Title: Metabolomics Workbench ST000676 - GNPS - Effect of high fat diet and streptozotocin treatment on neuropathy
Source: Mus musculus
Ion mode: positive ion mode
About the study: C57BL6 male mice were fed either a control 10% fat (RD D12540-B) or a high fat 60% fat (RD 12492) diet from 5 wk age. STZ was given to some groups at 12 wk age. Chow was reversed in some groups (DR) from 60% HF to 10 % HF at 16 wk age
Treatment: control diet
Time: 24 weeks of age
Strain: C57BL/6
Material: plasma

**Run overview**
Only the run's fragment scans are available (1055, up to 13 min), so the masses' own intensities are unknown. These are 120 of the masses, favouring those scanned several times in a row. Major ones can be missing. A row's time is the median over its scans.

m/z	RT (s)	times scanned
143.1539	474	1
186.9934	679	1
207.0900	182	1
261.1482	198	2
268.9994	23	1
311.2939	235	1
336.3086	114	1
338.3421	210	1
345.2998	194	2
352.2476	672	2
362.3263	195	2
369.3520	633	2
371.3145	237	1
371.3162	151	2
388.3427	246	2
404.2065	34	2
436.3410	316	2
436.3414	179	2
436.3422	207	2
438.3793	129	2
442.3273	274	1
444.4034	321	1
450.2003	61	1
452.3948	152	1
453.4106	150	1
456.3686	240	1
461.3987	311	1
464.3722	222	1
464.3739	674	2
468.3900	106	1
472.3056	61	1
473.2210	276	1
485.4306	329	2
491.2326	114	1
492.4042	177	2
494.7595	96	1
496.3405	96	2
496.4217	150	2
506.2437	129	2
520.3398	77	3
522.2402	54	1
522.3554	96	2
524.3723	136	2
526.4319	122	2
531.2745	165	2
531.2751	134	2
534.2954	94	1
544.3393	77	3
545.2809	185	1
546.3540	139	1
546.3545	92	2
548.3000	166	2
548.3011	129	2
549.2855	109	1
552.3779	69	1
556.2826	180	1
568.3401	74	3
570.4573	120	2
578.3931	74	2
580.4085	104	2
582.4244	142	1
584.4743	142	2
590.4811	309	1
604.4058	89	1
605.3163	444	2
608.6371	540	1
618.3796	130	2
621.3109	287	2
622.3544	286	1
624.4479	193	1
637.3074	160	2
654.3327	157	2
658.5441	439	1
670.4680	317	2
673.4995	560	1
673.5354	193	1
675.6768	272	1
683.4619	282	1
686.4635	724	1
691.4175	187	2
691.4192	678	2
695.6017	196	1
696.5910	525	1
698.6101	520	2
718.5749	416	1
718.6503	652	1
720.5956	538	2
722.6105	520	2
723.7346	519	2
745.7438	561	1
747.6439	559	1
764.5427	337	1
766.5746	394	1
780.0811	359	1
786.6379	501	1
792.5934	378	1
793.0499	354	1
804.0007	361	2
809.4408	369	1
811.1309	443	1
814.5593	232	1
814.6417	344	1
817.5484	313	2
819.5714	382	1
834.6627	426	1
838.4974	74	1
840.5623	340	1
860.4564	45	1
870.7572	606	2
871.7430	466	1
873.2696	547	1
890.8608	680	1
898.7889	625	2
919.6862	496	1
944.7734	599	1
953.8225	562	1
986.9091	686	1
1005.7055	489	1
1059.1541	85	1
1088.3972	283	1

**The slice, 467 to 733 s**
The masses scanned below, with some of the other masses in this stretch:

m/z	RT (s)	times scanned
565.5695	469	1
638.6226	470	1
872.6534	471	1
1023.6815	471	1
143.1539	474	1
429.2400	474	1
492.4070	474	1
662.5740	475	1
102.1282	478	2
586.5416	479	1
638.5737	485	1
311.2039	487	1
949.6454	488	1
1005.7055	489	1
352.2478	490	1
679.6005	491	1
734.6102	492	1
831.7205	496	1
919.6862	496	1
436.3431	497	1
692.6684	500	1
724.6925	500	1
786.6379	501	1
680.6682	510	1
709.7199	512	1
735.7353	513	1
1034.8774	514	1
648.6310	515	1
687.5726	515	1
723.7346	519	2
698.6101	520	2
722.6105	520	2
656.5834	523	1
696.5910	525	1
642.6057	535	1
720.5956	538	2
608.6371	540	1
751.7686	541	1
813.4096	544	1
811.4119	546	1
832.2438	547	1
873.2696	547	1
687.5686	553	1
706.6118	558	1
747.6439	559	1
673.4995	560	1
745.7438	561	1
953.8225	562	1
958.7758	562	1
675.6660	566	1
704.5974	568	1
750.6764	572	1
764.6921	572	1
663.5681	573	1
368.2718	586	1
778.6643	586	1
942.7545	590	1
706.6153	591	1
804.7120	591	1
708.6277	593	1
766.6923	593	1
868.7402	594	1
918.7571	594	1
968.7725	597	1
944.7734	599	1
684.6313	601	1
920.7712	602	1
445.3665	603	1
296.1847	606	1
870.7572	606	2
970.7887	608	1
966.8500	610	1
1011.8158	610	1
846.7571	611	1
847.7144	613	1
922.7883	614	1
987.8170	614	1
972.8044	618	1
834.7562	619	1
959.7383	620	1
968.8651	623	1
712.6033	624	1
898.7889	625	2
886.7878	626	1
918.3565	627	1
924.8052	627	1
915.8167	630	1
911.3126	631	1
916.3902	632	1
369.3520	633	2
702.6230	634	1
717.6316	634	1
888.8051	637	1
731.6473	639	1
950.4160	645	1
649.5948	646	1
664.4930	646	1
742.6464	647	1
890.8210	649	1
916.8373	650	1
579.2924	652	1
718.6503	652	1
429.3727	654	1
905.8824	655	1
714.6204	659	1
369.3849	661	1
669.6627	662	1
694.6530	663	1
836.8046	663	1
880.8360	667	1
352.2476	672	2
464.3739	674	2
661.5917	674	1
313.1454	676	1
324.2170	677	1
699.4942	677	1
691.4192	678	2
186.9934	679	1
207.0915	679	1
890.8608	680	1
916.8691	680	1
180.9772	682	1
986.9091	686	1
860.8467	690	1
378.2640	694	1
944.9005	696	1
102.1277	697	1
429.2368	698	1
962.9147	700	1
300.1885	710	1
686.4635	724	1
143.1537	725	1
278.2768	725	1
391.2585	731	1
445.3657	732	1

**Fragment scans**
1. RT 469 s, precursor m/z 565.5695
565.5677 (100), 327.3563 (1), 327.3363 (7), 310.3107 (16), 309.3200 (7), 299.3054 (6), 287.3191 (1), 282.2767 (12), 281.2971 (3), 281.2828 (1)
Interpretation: [M+H]+ of C36H72N2O2; probably N-[2-(hexadecanoylamino)ethyl]octadecanamide, CCCCCCCCCCCCCCCCCC(=O)NCCNC(=O)CCCCCCCCCCCCCCC or a near isomer.
Peak formulas, by exact mass:
- 281.2828: C19H37O+
- 282.2767: C18H36NO+
- 299.3054: C18H39N2O+
- 310.3107: C20H40NO+
- 327.3363: C20H43N2O+
- 565.5677: C36H73N2O2+ (precursor)

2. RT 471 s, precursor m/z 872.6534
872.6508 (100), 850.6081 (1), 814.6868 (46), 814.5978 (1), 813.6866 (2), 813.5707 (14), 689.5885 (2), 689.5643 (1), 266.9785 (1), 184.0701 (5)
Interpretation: The ion is C50H92NNaO7P+.

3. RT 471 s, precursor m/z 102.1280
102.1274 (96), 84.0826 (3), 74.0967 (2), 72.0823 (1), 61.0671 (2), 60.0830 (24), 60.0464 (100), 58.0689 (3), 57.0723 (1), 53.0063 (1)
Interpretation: Tentative composition C6H16N+. Some main peaks are unassigned, so the spectrum may be mixed.

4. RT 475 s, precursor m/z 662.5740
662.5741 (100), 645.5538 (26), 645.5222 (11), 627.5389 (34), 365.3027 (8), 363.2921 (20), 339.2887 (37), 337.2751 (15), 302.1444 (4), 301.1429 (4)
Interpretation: Level 4: C41H76NO5+.
Peak formulas, by exact mass:
- 339.2887: C21H39O3+
- 365.3027: C23H41O3+
- 662.5741: C41H76NO5+ (precursor)

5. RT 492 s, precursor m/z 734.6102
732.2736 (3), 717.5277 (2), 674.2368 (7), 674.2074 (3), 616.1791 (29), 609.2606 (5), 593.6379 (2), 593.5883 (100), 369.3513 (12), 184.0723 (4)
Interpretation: The ion is C41H85NO7P+.
Peak formulas, by exact mass:
- 184.0723: C5H15NO4P+
- 369.3513: C27H45+
- 593.5883: C39H77O3+

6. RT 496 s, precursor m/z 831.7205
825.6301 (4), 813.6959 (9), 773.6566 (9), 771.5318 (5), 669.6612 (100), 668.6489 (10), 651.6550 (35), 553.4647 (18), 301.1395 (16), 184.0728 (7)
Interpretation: Precursor loses C6H10O5 to 669.6612, C6H12O6 to 651.6550.

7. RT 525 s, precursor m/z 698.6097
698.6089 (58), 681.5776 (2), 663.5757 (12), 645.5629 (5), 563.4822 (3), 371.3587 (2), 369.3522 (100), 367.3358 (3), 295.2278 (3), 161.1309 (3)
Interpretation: Ion C45H80NO4+, likely [M+NH4]+ of C45H76O4; structure open.
Peak formulas, by exact mass:
- 369.3522: C27H45+
- 645.5629: C45H73O2+
- 698.6089: C45H80NO4+ (precursor)

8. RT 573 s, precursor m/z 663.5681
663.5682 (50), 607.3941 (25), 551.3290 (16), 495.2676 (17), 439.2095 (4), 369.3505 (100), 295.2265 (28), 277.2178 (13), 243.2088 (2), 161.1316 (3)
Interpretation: Ion C45H75O3+, likely [M+H]+ of C45H74O3; structure open.
Peak formulas, by exact mass:
- 277.2178: C18H29O2+
- 295.2265: C18H31O3+
- 369.3505: C27H45+
- 663.5682: C45H75O3+ (precursor)

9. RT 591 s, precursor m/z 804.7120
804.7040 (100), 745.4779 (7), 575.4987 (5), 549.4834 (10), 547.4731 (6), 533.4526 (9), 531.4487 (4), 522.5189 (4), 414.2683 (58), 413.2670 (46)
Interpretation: The ion is C50H94NO6+.
Peak formulas, by exact mass:
- 413.2670: C26H37O4+
- 533.4526: C34H61O4+
- 547.4731: C35H63O4+
- 549.4834: C35H65O4+
- 575.4987: C37H67O4+
- 804.7040: C50H94NO6+ (precursor)

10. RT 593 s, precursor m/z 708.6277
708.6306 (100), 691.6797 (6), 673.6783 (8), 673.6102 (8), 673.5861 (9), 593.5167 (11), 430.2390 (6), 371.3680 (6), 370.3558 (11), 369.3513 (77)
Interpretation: Tentative composition C47H82NO3+. Likely class: Steroids and steroid derivatives.
Peak formulas, by exact mass:
- 369.3513: C27H45+
- 371.3680: C27H47+
- 673.5861: C47H77O2+
- 708.6306: C47H82NO3+ (precursor)
Candidates for C47H78O3 [M+NH4]+, with the chance of each:
- 11% CCCCCC=CCC=CCC=CCC=CCCCC(=O)OC1CC(O)CC2CCC3C4CCC(C(C)CCCC(C)C)C4(C)CCC3C21C
- 89% none of these

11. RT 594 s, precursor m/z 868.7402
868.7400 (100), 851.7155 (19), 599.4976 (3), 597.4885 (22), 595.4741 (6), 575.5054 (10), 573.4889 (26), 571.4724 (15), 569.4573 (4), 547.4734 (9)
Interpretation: The ion is C55H98NO6+.
Peak formulas, by exact mass:
- 569.4573: C37H61O4+
- 571.4724: C37H63O4+
- 573.4889: C37H65O4+
- 595.4741: C39H63O4+
- 597.4885: C39H65O4+
- 599.4976: C39H67O4+
- 851.7155: C55H95O6+
- 868.7400: C55H98NO6+ (precursor)

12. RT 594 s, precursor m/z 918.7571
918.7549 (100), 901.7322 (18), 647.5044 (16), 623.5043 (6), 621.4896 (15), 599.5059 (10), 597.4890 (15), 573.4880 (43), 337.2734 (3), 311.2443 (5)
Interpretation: The ion is C59H100NO6+.
Peak formulas, by exact mass:
- 337.2734: C21H37O3+
- 573.4880: C37H65O4+
- 597.4890: C39H65O4+
- 621.4896: C41H65O4+
- 623.5043: C41H67O4+
- 647.5044: C43H67O4+
- 901.7322: C59H97O6+
- 918.7549: C59H100NO6+ (precursor)

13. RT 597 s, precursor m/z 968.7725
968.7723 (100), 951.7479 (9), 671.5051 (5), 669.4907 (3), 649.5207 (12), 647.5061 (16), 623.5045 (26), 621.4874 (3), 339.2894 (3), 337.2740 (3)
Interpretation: The ion is C63H102NO6+.
Peak formulas, by exact mass:
- 337.2740: C21H37O3+
- 339.2894: C21H39O3+
- 621.4874: C41H65O4+
- 623.5045: C41H67O4+
- 669.4907: C45H65O4+
- 671.5051: C45H67O4+
- 951.7479: C63H99O6+
- 968.7723: C63H102NO6+ (precursor)

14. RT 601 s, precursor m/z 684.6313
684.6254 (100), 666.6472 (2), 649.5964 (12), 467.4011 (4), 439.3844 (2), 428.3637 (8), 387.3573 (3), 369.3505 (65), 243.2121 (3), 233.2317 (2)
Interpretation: Ion C45H82NO3+, likely [M+NH4]+ of C45H78O3; structure open. Likely class: Steroids and steroid derivatives.
Peak formulas, by exact mass:
- 243.2121: C18H27+
- 369.3505: C27H45+
- 684.6254: C45H82NO3+ (precursor)

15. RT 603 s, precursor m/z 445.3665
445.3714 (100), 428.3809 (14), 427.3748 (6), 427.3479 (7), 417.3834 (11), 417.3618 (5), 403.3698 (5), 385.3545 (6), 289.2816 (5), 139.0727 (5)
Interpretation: No annotation.

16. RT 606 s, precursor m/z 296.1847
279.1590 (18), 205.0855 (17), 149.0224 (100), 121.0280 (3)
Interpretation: [M+NH4]+ of C16H22O4; probably Dibutyl phthalate, CCCCOC(=O)c1ccccc1C(=O)OCCCC or a near isomer. Likely class: Benzene and substituted derivatives.
Peak formulas, by exact mass:
- 149.0224: C8H5O3+
- 279.1590: C16H23O4+
Candidates for C16H22O4 [M+NH4]+, with the chance of each:
- 45% Dibutyl phthalate, CCCCOC(=O)c1ccccc1C(=O)OCCCC
- 3% Diisobutyl phthalate, CC(C)COC(=O)c1ccccc1C(=O)OCC(C)C
- 52% none of these

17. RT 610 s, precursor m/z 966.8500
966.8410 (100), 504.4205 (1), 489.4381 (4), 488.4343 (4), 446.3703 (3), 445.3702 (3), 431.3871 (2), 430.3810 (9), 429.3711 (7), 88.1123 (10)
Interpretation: Tentative composition C62H112NO6+. This scan alone may not settle the call.
Peak formulas, by exact mass:
- 429.3711: C29H49O2+
- 504.4205: C35H54NO+
- 966.8410: C62H112NO6+ (precursor)

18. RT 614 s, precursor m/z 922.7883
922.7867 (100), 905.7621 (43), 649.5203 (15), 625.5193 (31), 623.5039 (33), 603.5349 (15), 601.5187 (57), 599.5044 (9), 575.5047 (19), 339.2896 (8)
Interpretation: The ion is C59H104NO6+. Likely class: Glycerolipids.
Peak formulas, by exact mass:
- 339.2896: C21H39O3+
- 599.5044: C39H67O4+
- 601.5187: C39H69O4+
- 603.5349: C39H71O4+
- 623.5039: C41H67O4+
- 625.5193: C41H69O4+
- 649.5203: C43H69O4+
- 905.7621: C59H101O6+
- 922.7867: C59H104NO6+ (precursor)

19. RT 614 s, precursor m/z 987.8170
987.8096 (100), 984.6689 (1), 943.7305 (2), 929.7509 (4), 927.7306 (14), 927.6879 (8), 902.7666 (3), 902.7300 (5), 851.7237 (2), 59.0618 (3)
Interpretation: Tentatively the lipid PS O-50:2 (C56H108NO9P, [M+NH4]+). This scan alone may not settle the call.
Peak formulas, by exact mass:
- 902.7300: C55H101NO6P+
- 929.7509: C54H106O9P+
- 987.8096: C56H112N2O9P+ (precursor)

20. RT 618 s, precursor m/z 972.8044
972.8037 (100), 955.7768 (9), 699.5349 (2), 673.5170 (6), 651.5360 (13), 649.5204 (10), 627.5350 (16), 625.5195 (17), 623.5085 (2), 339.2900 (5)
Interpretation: The ion is C63H106NO6+.
Peak formulas, by exact mass:
- 339.2900: C21H39O3+
- 625.5195: C41H69O4+
- 627.5350: C41H71O4+
- 649.5204: C43H69O4+
- 673.5170: C45H69O4+
- 699.5349: C47H71O4+
- 955.7768: C63H103O6+
- 972.8037: C63H106NO6+ (precursor)

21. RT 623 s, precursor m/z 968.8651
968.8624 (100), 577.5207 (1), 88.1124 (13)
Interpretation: Tentative composition C62H114NO6+. This scan alone may not settle the call.

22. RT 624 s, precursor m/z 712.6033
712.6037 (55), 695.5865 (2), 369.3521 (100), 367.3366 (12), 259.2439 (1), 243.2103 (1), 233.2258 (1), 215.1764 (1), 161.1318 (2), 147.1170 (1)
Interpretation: Tentatively the lipid CE 22:7 (C49H74O2, [M+NH4]+).
Peak formulas, by exact mass:
- 367.3366: C27H43+
- 369.3521: C27H45+
- 712.6037: C49H78NO2+ (precursor)

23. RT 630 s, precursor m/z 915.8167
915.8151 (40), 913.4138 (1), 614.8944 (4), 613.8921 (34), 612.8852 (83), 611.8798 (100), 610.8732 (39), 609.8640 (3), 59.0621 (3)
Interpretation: The ion is C57H107N2O6+. Another ion of the same compound would help confirm this. Some main peaks are unassigned, so the spectrum may be mixed.

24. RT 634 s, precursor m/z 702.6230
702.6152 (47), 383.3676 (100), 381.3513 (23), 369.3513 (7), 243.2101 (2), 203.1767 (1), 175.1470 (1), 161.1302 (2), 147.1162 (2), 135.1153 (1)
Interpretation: [M+NH4]+ of C48H76O2; a weak lead is SE 28:1/20:5, CCC=CCC=CCC=CCC=CCC=CCCCC(=O)OC1CCC2(C)C(=CCC3C2CCC2(C)C(C(C)CCC(C)C(C)C)CCC32)C1 or something close to it.
Peak formulas, by exact mass:
- 369.3513: C27H45+
- 381.3513: C28H45+
- 383.3676: C28H47+
- 702.6152: C48H80NO2+ (precursor)

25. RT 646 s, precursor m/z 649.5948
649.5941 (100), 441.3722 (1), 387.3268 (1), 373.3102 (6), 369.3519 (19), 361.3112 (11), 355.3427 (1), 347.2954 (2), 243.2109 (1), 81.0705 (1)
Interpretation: Tentatively the lipid CE 18:2 (C45H76O2, [M+H]+).
Peak formulas, by exact mass:
- 81.0705: C6H9+
- 243.2109: C18H27+
- 347.2954: C23H39O2+
- 361.3112: C24H41O2+
- 369.3519: C27H45+
- 373.3102: C25H41O2+
- 387.3268: C26H43O2+
- 441.3722: C30H49O2+
- 649.5941: C45H77O2+ (precursor)

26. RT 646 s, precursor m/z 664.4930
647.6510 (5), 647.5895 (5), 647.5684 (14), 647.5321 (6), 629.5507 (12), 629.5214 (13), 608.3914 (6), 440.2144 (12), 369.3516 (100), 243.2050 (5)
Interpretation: Tentative composition C39H70NO5S+. This scan alone may not settle the call.

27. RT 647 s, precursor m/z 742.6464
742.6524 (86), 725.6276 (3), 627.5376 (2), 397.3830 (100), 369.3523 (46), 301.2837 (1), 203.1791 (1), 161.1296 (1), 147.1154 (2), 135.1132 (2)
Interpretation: [M+NH4]+ of C51H80O2; probably SE 29:1/22:6, CCC=CCC=CCC=CCC=CCC=CCC=CCCC(=O)OC1CCC2(C)C(=CCC3C2CCC2(C)C(C(C)CCC(CC)C(C)C)CCC32)C1 or a near isomer.
Peak formulas, by exact mass:
- 369.3523: C27H45+
- 397.3830: C29H49+
- 742.6524: C51H84NO2+ (precursor)

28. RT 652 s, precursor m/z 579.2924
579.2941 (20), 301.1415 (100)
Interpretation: Tentative composition C32H44NaO8+. This scan alone may not settle the call.

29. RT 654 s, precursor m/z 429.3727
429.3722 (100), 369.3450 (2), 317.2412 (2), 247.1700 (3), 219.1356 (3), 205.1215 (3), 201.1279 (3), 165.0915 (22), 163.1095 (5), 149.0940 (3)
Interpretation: Tentative composition C29H49O2+. Possibly formed in the source.
Peak formulas, by exact mass:
- 165.0915: C10H13O2+
- 201.1279: C14H17O+
- 205.1215: C13H17O2+
- 247.1700: C16H23O2+
- 429.3722: C29H49O2+ (precursor)

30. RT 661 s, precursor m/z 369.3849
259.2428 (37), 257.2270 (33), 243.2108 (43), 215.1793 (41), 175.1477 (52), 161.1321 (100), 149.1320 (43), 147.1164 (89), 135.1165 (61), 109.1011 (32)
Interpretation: Low-mass fragments fit 161.1321 C12H17+, 149.1320 C11H17+, 147.1164 C11H15+, 135.1165 C10H15+, 109.1011 C8H13+. Formula candidates: C23H49N2O+ 0.16.

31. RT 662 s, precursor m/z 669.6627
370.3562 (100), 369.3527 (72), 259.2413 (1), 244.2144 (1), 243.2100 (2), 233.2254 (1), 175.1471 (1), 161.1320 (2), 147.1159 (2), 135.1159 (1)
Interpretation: Formula candidates: C45H85N2O+ 0.21.

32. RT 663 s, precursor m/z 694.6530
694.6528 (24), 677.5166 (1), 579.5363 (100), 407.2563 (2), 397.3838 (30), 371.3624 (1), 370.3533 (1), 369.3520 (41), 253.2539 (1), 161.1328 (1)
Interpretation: Tentative composition C47H84NO2+. Likely class: Steroids and steroid derivatives.
Peak formulas, by exact mass:
- 369.3520: C27H45+
- 397.3838: C29H49+
- 694.6528: C47H84NO2+ (precursor)

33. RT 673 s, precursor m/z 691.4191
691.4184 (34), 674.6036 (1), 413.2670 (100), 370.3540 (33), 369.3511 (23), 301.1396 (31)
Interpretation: Tentative composition C40H60NaO8+.
Peak formulas, by exact mass:
- 301.1396: C16H22NaO4+
- 691.4184: C40H60NaO8+ (precursor)

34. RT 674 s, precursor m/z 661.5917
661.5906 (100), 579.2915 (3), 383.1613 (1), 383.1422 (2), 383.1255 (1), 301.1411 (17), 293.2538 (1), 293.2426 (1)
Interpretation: Tentative composition C44H78NaO2+. Another ion of the same compound would help confirm this.

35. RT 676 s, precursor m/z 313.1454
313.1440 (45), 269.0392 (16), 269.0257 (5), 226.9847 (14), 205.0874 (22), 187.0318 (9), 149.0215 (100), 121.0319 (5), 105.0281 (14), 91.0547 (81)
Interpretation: Tentative composition C19H21O4+. This scan alone may not settle the call.

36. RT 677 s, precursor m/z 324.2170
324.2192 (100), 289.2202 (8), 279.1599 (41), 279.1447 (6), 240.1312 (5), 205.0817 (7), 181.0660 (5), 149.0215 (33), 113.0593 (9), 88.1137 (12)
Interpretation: Tentative composition C18H30NO4+. This scan alone may not settle the call.

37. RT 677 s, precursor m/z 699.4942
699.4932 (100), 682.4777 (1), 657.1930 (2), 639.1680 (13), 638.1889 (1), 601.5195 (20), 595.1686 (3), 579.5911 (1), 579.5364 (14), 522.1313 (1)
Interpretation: The ion is C37H73NaO8P+. This scan alone may not settle the call.

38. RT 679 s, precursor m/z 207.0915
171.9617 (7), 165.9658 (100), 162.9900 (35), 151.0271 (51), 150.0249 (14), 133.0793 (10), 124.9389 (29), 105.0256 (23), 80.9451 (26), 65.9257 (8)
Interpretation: Likely inorganic or metal-containing ion. This scan alone may not settle the call.

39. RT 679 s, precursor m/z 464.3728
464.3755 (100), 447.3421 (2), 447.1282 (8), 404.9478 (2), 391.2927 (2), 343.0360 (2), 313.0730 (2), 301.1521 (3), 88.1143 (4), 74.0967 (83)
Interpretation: Tentative composition C28H50NO4+. This scan alone may not settle the call.
Peak formulas, by exact mass:
- 74.0967: C4H12N+
- 464.3755: C28H50NO4+ (precursor)

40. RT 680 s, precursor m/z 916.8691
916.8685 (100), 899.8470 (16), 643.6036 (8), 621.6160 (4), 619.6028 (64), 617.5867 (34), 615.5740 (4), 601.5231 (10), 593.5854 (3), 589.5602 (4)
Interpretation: Tentative composition C59H114NO5+.
Peak formulas, by exact mass:
- 593.5854: C39H77O3+
- 615.5740: C41H75O3+
- 617.5867: C41H77O3+
- 619.6028: C41H79O3+
- 621.6160: C41H81O3+
- 643.6036: C43H79O3+
- 899.8470: C59H111O5+
- 916.8685: C59H114NO5+ (precursor)

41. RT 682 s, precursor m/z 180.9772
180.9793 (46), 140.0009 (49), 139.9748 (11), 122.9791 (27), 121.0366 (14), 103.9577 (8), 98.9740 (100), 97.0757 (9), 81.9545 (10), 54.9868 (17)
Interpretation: Likely inorganic or metal-containing ion.

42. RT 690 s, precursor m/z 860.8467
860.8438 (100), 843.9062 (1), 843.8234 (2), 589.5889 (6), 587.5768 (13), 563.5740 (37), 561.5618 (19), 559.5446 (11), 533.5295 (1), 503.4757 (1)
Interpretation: Tentative composition C56H110NO4+.
Peak formulas, by exact mass:
- 559.5446: C38H71O2+
- 561.5618: C38H73O2+
- 563.5740: C38H75O2+
- 587.5768: C40H75O2+
- 589.5889: C40H77O2+
- 860.8438: C56H110NO4+ (precursor)
Candidates for C56H106O4 [M+NH4]+, with the chance of each:
- 48% CCCCCC=CCC=CCCCCCCCC(=O)OCCCCCCCCCCCCCCCCCCCCCCCCCCCCCCCCCCCCCC(=O)O
- 52% none of these

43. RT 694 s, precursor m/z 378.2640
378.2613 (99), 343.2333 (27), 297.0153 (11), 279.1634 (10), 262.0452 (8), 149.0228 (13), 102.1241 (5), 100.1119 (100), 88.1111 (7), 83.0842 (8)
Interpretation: Tentative composition C22H36NO4+.
Peak formulas, by exact mass:
- 83.0842: C6H11+
- 88.1111: C5H14N+
- 100.1119: C6H14N+
- 149.0228: C8H5O3+
- 378.2613: C22H36NO4+ (precursor)

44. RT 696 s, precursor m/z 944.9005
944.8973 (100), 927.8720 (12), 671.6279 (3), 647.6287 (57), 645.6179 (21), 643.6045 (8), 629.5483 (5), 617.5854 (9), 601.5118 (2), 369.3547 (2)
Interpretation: Tentative composition C61H118NO5+.
Peak formulas, by exact mass:
- 617.5854: C41H77O3+
- 643.6045: C43H79O3+
- 645.6179: C43H81O3+
- 647.6287: C43H83O3+
- 671.6279: C45H83O3+
- 927.8720: C61H115O5+
- 944.8973: C61H118NO5+ (precursor)

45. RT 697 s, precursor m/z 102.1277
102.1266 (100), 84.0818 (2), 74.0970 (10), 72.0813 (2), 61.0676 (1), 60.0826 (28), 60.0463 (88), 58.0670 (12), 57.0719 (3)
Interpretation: Ion C6H16N+, likely [M+H]+ of C6H15N; structure open. Some main peaks are unassigned, so the spectrum may be mixed.

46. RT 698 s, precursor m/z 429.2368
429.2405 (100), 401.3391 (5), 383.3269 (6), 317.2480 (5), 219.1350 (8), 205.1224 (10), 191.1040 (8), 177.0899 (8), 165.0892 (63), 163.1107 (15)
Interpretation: Tentative composition C19H33N4O7+. This spectrum alone may not be enough to confirm it.
Peak formulas, by exact mass:
- 163.1107: C11H15O+
- 177.0899: C11H13O2+
- 205.1224: C13H17O2+
- 219.1350: C9H19N2O4+

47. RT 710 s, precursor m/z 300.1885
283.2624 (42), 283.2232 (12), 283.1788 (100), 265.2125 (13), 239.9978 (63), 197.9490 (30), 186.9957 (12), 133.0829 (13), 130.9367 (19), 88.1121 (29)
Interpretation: Low-mass fragments fit 88.1121 C5H14N+.

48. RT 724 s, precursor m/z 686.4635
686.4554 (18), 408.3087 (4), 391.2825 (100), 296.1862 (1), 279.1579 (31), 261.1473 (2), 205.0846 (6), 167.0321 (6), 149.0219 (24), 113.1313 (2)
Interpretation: Formula candidates: C40H64NO8+ 0.46.

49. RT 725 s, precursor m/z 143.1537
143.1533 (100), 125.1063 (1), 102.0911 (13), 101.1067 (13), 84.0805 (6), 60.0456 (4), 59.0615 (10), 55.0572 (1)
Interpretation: Ion C8H19N2+, likely [M+H]+ of C8H18N2; structure open.
Peak formulas, by exact mass:
- 59.0615: C2H7N2+
- 84.0805: C5H10N+
- 101.1067: C5H13N2+
- 143.1533: C8H19N2+ (precursor)
Candidates for C8H18N2 [M+H]+, with the chance of each:
- 6% N,N'-di(propan-2-yl)ethene-1,2-diamine, CC(C)NC=CNC(C)C
- 6% N,N'-di(propan-2-yl)ethanimidamide, CC(=NC(C)C)NC(C)C
- 88% none of these

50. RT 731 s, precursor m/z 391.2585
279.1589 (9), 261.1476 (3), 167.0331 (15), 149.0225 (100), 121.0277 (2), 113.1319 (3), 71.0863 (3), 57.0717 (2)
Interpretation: Formula candidates: C22H35N2O4+ 0.29.

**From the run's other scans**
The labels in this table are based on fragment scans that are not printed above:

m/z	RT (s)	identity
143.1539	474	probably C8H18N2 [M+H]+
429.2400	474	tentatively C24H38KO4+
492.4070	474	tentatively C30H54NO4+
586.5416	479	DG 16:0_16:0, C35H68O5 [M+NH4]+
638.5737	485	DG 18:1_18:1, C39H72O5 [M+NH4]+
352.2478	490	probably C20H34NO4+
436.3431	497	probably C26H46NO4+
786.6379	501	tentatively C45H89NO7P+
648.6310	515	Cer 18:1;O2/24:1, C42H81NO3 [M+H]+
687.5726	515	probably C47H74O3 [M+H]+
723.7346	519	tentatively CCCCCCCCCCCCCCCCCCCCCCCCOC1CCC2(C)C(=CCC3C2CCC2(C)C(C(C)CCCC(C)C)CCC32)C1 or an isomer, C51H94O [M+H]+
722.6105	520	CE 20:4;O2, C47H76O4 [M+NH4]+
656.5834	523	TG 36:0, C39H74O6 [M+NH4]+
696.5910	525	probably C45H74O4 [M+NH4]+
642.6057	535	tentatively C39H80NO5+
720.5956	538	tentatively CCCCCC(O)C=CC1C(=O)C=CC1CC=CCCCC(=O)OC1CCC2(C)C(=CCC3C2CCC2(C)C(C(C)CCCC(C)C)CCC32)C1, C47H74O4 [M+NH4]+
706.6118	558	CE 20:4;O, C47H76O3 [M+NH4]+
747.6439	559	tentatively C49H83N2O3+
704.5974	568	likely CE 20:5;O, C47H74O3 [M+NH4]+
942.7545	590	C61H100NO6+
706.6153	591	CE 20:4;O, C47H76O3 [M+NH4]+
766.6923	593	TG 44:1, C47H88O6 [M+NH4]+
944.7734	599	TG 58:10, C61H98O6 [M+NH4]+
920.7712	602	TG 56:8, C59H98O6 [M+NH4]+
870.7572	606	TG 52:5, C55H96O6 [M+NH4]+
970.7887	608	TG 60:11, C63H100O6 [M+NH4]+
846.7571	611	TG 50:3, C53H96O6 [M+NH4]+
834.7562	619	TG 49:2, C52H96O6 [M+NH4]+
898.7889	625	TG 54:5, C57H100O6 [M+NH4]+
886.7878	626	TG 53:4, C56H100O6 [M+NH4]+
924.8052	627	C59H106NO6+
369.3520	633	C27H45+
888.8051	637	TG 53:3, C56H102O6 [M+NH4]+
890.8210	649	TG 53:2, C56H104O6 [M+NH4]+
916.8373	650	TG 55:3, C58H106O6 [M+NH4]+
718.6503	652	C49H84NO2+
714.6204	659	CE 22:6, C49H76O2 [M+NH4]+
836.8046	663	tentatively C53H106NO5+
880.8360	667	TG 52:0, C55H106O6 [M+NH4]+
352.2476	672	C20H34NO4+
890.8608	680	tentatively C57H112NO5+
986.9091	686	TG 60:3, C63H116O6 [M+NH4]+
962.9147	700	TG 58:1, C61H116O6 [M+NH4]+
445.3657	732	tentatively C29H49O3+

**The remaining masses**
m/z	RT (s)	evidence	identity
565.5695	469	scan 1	likely N-[2-(hexadecanoylamino)ethyl]octadecanamide or an isomer, C36H72N2O2 [M+H]+, usually a lab contaminant
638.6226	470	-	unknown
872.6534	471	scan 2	probably C50H92NNaO7P+
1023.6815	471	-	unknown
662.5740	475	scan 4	C41H76NO5+
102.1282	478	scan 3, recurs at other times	tentatively C6H16N+ (the spectrum may be mixed) (perhaps background, or a peak's tail)
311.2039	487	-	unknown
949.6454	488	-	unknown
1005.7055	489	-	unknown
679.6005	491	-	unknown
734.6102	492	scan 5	C41H85NO7P+
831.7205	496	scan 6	unknown
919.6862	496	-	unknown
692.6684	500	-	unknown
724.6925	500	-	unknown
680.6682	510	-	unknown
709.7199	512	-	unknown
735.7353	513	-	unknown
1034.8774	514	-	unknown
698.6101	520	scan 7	probably C45H76O4 [M+NH4]+
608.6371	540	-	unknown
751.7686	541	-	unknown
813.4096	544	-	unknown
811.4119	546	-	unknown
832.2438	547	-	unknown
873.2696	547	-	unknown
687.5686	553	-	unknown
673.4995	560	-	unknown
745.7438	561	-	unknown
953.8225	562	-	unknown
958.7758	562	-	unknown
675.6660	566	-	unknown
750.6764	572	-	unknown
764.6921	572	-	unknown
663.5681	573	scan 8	probably C45H74O3 [M+H]+
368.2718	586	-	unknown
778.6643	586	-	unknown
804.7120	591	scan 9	C50H94NO6+
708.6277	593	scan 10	tentatively C47H82NO3+
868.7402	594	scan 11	C55H98NO6+
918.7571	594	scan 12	C59H100NO6+
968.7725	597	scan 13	C63H102NO6+
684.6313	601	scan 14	probably C45H78O3 [M+NH4]+
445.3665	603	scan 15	unknown
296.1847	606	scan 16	likely Dibutyl phthalate or an isomer, C16H22O4 [M+NH4]+, usually a lab contaminant
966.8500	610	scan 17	tentatively C62H112NO6+
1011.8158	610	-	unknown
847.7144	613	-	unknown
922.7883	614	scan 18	C59H104NO6+
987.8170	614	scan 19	tentatively PS O-50:2, C56H108NO9P [M+NH4]+
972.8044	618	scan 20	C63H106NO6+
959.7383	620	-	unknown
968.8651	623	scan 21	tentatively C62H114NO6+
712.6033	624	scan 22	tentatively CE 22:7, C49H74O2 [M+NH4]+
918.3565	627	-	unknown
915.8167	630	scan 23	probably C57H107N2O6+ (the spectrum may be mixed)
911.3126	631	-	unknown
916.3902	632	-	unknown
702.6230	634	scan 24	tentatively SE 28:1/20:5 or an isomer, C48H76O2 [M+NH4]+
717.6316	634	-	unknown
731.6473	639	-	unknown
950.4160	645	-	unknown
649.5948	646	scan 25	tentatively CE 18:2, C45H76O2 [M+H]+
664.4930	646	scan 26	tentatively C39H70NO5S+
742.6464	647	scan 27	likely SE 29:1/22:6 or an isomer, C51H80O2 [M+NH4]+
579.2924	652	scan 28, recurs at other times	tentatively C32H44NaO8+ (perhaps background, or a peak's tail)
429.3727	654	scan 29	tentatively C29H49O2+
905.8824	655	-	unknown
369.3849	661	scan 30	unknown
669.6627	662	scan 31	unknown
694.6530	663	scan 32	tentatively C47H84NO2+
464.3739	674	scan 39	tentatively C28H50NO4+
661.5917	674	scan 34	tentatively C44H78NaO2+
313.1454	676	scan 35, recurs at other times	tentatively C19H21O4+ (perhaps background, or a peak's tail)
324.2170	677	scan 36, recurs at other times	tentatively C18H30NO4+ (perhaps background, or a peak's tail)
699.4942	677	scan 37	probably C37H73NaO8P+
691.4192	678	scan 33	tentatively C40H60NaO8+
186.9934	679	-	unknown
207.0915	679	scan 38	probably an inorganic or metal-containing ion
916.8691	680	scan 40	tentatively C59H114NO5+
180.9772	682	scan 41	probably an inorganic or metal-containing ion
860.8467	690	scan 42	tentatively C56H110NO4+
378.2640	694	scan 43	tentatively C22H36NO4+
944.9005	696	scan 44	tentatively C61H118NO5+
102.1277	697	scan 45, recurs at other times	probably C6H15N [M+H]+ (the spectrum may be mixed) (perhaps background, or a peak's tail)
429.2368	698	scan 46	tentatively C19H33N4O7+
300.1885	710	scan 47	unknown
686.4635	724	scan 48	unknown
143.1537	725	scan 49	probably C8H18N2 [M+H]+
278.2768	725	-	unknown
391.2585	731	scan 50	unknown